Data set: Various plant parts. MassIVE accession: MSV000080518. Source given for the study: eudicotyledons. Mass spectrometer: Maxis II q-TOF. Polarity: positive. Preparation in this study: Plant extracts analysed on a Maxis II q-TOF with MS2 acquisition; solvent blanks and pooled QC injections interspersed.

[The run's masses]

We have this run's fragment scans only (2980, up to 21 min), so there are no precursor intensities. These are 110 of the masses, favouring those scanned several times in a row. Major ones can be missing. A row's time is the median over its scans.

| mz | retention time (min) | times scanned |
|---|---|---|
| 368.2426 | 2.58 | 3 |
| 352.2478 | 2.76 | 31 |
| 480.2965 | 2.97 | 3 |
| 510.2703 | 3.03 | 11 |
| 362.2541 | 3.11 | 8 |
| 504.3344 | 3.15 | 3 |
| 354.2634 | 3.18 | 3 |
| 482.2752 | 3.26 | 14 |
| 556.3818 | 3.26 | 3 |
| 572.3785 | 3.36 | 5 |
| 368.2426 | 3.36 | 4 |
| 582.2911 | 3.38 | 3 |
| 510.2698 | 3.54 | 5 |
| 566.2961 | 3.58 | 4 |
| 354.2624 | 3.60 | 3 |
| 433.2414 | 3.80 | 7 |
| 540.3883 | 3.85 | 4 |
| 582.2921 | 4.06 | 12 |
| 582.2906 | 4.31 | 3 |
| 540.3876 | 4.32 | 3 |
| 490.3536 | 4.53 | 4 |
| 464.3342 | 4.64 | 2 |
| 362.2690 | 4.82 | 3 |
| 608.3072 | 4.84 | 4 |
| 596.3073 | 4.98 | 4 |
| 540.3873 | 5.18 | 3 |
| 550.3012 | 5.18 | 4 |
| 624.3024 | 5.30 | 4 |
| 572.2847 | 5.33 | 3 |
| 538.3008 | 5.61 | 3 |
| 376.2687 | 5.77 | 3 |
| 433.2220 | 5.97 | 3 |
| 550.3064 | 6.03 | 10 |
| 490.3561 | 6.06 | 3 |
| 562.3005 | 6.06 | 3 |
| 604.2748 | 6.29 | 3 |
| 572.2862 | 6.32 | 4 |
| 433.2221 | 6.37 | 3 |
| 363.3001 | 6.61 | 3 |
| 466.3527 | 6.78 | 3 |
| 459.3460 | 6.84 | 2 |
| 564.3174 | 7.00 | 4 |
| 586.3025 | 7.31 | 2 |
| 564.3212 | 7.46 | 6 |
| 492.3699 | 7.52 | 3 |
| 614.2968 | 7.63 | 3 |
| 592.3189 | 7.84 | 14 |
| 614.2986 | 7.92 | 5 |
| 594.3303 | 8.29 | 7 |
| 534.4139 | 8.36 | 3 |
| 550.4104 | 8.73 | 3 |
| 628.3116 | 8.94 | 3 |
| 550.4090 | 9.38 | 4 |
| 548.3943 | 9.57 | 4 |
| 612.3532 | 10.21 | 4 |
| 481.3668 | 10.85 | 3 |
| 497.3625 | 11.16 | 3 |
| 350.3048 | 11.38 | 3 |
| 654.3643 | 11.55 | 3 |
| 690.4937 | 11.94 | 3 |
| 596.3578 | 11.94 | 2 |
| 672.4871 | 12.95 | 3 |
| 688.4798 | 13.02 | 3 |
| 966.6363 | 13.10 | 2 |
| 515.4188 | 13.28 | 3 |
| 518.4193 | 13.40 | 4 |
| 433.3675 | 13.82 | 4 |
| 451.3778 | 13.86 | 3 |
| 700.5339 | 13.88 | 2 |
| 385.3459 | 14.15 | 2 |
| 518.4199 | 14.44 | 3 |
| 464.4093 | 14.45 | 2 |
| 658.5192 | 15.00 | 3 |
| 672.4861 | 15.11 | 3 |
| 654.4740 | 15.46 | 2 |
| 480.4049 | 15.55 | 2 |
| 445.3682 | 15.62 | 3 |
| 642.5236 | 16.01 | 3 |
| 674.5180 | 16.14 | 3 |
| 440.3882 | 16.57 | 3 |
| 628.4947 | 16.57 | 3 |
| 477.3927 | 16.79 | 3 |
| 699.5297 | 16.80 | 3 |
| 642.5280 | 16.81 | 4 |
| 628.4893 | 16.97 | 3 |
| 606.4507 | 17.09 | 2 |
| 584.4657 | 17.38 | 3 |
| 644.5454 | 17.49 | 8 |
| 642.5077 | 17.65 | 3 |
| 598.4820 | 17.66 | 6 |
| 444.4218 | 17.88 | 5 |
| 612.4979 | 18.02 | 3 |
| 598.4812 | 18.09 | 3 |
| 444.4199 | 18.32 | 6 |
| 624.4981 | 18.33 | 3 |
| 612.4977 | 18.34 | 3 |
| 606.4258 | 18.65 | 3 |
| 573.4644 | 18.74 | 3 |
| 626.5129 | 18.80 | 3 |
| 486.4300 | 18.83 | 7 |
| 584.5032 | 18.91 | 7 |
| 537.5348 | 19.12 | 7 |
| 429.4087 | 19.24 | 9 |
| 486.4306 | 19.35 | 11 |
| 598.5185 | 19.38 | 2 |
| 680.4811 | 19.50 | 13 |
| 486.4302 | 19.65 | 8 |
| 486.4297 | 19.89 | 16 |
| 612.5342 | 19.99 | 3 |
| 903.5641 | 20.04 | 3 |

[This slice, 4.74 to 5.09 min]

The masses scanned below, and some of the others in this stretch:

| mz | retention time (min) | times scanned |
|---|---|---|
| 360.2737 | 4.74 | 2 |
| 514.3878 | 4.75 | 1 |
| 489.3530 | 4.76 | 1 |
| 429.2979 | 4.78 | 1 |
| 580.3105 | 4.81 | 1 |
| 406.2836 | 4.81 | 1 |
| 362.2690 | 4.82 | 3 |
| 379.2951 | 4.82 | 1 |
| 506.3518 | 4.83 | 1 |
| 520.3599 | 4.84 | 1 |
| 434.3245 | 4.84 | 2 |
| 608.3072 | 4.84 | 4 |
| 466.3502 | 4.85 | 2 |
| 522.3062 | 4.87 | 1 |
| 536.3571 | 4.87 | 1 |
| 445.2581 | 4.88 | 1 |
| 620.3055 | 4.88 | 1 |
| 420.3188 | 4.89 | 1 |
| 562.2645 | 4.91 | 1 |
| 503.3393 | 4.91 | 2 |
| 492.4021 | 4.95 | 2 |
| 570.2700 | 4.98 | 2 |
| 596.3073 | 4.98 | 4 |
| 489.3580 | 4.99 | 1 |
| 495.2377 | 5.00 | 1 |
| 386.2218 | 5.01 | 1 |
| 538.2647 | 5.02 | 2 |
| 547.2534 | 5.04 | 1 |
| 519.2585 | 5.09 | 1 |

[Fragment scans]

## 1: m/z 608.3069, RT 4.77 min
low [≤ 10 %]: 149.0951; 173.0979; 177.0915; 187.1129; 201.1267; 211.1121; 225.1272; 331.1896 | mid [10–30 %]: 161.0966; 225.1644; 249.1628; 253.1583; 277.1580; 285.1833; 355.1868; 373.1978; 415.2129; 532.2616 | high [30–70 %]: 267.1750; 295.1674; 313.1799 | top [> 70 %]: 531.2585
Fragment formulas: 531.2585 C29H39O9+, 295.1674 C20H23O2+. C31H46NO11+; most likely C31H42O11 as [M+NH4]+. No structure assigned. Class: Prenol lipids.

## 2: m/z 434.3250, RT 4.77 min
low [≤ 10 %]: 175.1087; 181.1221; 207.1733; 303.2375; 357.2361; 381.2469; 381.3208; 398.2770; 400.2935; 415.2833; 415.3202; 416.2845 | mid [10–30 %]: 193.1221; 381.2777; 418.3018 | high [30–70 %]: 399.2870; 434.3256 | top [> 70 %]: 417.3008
Fragment formulas: 417.3008 C26H41O4+, 399.2870 C26H39O3+, 381.2777 C26H37O2+, 193.1221 C12H17O2+. C26H44NO4+; most likely C26H40O4 as [M+NH4]+. No structure assigned.
Chance of each structure for C26H40O4 [M+NH4]+: 0.11 CC=C1C(=O)C2C(CCC3(C)C(C(C)CCC(=O)O)CCC23)C2(C)CCC(O)CC12 | 0.03 CC1(C)C(=O)CCC2(C)C1CCC1(C)C2CCC2C(C(=O)CCC(=O)O)CCC21C (in silico) | 0.86 none of these

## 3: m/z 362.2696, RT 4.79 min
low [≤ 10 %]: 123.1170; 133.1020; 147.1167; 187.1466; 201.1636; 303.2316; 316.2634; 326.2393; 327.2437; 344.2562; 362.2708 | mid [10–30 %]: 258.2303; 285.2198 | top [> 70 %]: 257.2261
Peaks explained: 285.2198 C20H29O+, 257.2261 C19H29+. Ion formula C22H36NO3+; adduct and structure open. Class: Prenol lipids.

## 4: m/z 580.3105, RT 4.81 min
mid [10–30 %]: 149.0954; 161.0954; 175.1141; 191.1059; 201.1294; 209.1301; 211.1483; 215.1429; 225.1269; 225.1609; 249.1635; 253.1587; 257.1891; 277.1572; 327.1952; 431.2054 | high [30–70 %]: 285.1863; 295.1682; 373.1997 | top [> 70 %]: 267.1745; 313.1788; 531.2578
Assigned product ions: 531.2578 C29H39O9+, 373.1997 C22H29O5+, 313.1788 C20H25O3+, 295.1682 C20H23O2+, 285.1863 C19H25O2+, 267.1745 C19H23O+. C30H46NO10+; most likely C30H42O10 as [M+NH4]+. No structure assigned. Class: Prenol lipids.

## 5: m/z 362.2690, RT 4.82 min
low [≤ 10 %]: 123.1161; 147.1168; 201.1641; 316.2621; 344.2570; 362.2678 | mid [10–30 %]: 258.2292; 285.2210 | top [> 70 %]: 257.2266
Assigned product ions: 344.2570 C22H34NO2+, 316.2621 C21H34NO+, 285.2210 C20H29O+, 257.2266 C19H29+, 201.1641 C15H21+, 147.1168 C11H15+. Ion formula C22H36NO3+; adduct and structure open. Class: Prenol lipids.

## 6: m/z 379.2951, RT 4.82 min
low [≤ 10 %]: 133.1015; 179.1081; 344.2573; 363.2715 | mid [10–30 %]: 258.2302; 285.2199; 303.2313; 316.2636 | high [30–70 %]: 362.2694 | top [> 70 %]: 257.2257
Fragment formulas: 362.2694 C22H36NO3+, 316.2636 C21H34NO+, 303.2313 C20H31O2+, 257.2257 C19H29+. Tentative composition C22H39N2O3+.

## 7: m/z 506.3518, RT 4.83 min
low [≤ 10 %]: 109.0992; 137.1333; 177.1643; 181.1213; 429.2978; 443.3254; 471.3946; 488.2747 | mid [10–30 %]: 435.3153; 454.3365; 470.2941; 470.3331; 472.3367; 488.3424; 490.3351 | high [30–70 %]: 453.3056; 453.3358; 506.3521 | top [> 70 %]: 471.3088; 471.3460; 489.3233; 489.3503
Losses from the precursor: NH3 to 489.3233, H2O to 488.3424, 2 H2O to 470.3331. Low-mass fragments fit 137.1333 C10H17+. No formula scored well. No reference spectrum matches.

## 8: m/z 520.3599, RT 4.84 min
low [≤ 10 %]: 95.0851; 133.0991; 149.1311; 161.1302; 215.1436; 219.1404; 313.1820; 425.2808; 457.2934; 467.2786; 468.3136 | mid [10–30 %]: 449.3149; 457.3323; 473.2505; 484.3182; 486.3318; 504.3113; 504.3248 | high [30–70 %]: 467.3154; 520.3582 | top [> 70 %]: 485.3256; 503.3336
Losses from the precursor: NH3 to 503.3336, H2O + NH3 to 485.3256. Candidate ion formulas, none certain: C28H51NNaO6+ 0.08. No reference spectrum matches.

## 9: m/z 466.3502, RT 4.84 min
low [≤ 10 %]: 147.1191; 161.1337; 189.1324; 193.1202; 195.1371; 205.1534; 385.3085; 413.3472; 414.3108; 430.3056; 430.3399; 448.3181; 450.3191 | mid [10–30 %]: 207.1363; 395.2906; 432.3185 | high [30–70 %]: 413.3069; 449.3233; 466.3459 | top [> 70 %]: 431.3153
Losses from the precursor: NH3 to 449.3233, H2O + NH3 to 431.3153. Assigned product ions: 449.3233 C27H45O5+, 431.3153 C27H43O4+, 413.3069 C27H41O3+. C27H48NO5+; most likely C27H44O5 as [M+NH4]+. No structure assigned.

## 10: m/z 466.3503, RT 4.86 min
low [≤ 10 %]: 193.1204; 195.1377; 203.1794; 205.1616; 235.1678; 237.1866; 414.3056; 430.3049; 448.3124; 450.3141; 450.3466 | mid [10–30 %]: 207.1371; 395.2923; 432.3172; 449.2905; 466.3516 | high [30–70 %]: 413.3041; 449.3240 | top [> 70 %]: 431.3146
Losses from the precursor: NH3 to 449.3240, H2O + NH3 to 431.3146. Fragment formulas: 449.3240 C27H45O5+, 431.3146 C27H43O4+, 413.3041 C27H41O3+. Tentative composition C27H48NO5+. Class: Steroids and steroid derivatives.

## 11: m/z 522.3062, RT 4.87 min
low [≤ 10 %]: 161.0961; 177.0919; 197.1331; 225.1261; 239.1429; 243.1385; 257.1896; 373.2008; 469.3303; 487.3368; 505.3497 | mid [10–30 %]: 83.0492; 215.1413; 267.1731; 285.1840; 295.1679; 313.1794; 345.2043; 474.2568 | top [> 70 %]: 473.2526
C28H44NO8+; most likely C28H40O8 as [M+NH4]+. No structure assigned. Class: Prenol lipids. A better scan would help confirm this.

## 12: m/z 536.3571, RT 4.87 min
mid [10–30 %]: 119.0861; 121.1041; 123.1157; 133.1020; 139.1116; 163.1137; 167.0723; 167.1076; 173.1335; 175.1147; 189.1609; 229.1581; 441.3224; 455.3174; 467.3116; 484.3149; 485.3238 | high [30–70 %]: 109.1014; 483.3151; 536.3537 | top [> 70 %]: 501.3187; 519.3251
Losses from the precursor: H2O + NH3 to 501.3187. Assigned ions: 519.3251 C30H47O7+, 501.3187 C30H45O6+, 483.3151 C30H43O5+, 109.1014 C8H13+. Tentative composition C30H50NO7+.

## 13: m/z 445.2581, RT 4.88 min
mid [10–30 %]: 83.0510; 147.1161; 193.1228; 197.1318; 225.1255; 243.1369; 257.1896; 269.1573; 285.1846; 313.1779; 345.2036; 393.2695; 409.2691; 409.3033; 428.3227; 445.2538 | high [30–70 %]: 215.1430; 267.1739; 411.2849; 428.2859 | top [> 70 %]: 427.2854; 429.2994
Ion formula C24H38NaO6+; adduct and structure open. This ion alone may not settle the call.

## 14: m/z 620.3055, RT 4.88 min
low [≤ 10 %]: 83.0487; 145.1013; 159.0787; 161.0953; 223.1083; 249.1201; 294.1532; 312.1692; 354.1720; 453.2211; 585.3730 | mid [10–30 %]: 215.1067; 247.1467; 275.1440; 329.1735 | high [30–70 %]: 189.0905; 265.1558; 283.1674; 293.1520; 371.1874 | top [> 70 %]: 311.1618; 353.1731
Assigned ions: 353.1731 C22H25O4+, 311.1618 C20H23O3+. C32H46NO11+; most likely C32H42O11 as [M+NH4]+. No structure assigned. Class: Prenol lipids.

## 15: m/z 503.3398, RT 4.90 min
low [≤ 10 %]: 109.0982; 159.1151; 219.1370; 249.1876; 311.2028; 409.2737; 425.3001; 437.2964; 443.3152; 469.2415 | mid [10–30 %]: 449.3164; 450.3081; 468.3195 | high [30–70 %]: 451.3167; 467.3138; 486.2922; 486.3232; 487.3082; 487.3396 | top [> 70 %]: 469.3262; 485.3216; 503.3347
Losses from the precursor: 2 H2O to 467.3138. Tentative composition C30H47O6+. A better scan would help confirm this.

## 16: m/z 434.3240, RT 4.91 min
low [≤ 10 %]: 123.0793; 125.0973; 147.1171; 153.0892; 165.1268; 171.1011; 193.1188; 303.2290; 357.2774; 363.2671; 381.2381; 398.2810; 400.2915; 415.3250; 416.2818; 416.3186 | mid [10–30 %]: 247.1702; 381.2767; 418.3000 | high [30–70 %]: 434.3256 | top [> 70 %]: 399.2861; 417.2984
Assigned ions: 417.2984 C26H41O4+, 399.2861 C26H39O3+, 381.2767 C26H37O2+. C26H44NO4+; most likely C26H40O4 as [M+NH4]+. No structure assigned.
Chance of each structure for C26H40O4 [M+NH4]+: 0.11 CC=C1C(=O)C2C(CCC3(C)C(C(C)CCC(=O)O)CCC23)C2(C)CCC(O)CC12 | 0.03 CC1(C)C(=O)CCC2(C)C1CCC1(C)C2CCC2C(C(=O)CCC(=O)O)CCC21C (in silico) | 0.86 none of these

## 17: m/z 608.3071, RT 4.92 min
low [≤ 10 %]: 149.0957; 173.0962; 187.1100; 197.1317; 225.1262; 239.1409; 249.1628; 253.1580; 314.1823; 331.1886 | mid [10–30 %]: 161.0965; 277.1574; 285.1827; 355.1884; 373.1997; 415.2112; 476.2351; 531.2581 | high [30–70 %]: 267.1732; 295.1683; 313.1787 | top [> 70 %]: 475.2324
Fragment formulas: 475.2324 C26H35O8+, 313.1787 C20H25O3+, 295.1683 C20H23O2+. Tentative composition C31H46NO11+.

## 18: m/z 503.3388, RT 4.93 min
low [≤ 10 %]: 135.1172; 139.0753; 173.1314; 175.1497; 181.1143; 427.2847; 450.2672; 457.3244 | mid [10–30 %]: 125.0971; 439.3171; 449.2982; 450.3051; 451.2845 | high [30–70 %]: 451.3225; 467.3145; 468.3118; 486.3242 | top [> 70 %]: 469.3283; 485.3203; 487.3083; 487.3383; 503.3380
Losses from the precursor: 2 H2O to 467.3145. Fragment formulas: 487.3083 C29H43O6+, 485.3203 C30H45O5+, 467.3145 C30H43O4+, 451.2845 C29H39O4+, 439.3171 C29H43O3+, 125.0971 C8H13O+. Tentative composition C30H47O6+.

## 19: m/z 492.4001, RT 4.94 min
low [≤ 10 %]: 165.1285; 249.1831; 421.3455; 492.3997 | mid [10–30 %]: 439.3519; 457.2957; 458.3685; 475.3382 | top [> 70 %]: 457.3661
Losses from the precursor: H2O + NH3 to 457.3661. Tentative composition C30H52NO4+. What was isolated is the M+2 isotope of that ion.

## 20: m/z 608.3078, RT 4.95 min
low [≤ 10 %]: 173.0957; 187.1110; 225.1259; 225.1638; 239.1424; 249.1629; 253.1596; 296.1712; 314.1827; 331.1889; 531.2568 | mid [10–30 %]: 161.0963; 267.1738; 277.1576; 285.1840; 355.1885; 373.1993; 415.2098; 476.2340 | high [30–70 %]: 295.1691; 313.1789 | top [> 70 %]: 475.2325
Assigned ions: 475.2325 C26H35O8+, 373.1993 C22H29O5+, 313.1789 C20H25O3+, 295.1691 C20H23O2+, 267.1738 C19H23O+, 161.0963 C11H13O+. Tentative composition C31H46NO11+.

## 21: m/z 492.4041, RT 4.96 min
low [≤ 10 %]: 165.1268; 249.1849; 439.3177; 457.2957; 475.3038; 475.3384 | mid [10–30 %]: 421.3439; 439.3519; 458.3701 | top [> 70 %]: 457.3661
Losses from the precursor: H2O + NH3 to 457.3661. Fragment formulas: 457.3661 C30H49O3+, 439.3519 C30H47O2+, 421.3439 C30H45O+. C30H54NO4+; most likely C30H50O4 as [M+NH4]+. No structure assigned.
Chance of each structure for C30H50O4 [M+NH4]+: 0.05 eichlerianic acid, C=C(C)C1CCC2(C)C(CCC3C(C4(C)CCC(C(C)(C)O)O4)CCC32C)C1(C)CCC(=O)O | 0.04 Bryodulcosigenin, CC(CCC(O)C(C)(C)O)C1CCC2(C)C3CC=C4C(CCC(O)C4(C)C)C3(C)C(=O)CC12C | 0.04 Soyasapogenol A, CC1(C)CC2C3=CCC4C5(C)CCC(O)C(C)(CO)C5CCC4(C)C3(C)CCC2(C)C(O)C1O | 0.87 none of these

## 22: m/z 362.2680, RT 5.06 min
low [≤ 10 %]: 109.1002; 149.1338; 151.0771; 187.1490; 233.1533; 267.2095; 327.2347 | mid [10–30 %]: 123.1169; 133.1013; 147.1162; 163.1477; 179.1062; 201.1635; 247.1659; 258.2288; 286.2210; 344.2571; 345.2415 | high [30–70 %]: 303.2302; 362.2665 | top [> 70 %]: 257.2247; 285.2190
Peaks explained: 285.2190 C20H29O+, 257.2247 C19H29+. Ion formula C22H36NO3+; adduct and structure open. Class: Prenol lipids.

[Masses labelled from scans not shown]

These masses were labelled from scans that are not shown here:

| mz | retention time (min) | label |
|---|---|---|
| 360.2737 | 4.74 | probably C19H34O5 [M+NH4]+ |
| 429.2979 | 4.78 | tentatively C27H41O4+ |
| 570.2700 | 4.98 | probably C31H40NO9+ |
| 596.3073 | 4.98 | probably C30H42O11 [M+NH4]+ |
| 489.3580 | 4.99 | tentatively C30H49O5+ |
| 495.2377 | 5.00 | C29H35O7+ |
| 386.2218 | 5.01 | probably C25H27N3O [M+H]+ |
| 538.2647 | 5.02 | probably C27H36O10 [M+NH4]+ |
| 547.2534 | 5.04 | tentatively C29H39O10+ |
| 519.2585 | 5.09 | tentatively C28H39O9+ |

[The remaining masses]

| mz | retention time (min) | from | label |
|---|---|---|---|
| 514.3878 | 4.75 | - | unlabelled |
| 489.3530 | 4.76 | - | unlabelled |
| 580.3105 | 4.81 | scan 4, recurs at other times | probably C30H42O10 [M+NH4]+ (perhaps background, or a peak's tail) |
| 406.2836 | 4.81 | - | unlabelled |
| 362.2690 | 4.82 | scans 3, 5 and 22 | C22H36NO3+ |
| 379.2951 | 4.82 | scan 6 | tentatively C22H39N2O3+ |
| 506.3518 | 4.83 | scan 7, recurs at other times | unlabelled (perhaps background, or a peak's tail) |
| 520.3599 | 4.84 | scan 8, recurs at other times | unlabelled (perhaps background, or a peak's tail) |
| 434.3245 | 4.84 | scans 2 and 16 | probably C26H40O4 [M+NH4]+ |
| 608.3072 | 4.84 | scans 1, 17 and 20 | probably C31H42O11 [M+NH4]+ |
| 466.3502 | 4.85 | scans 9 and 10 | probably C27H44O5 [M+NH4]+ |
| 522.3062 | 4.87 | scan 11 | probably C28H40O8 [M+NH4]+ |
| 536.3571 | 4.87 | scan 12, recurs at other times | tentatively C30H50NO7+ (perhaps background, or a peak's tail) |
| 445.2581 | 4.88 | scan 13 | probably C24H38NaO6+ |
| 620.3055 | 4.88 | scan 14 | probably C32H42O11 [M+NH4]+ |
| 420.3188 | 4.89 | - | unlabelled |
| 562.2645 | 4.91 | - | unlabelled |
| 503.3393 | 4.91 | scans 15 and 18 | tentatively C30H47O6+ |
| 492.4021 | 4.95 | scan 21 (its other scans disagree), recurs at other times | probably C30H50O4 [M+NH4]+ (perhaps background, or a peak's tail) |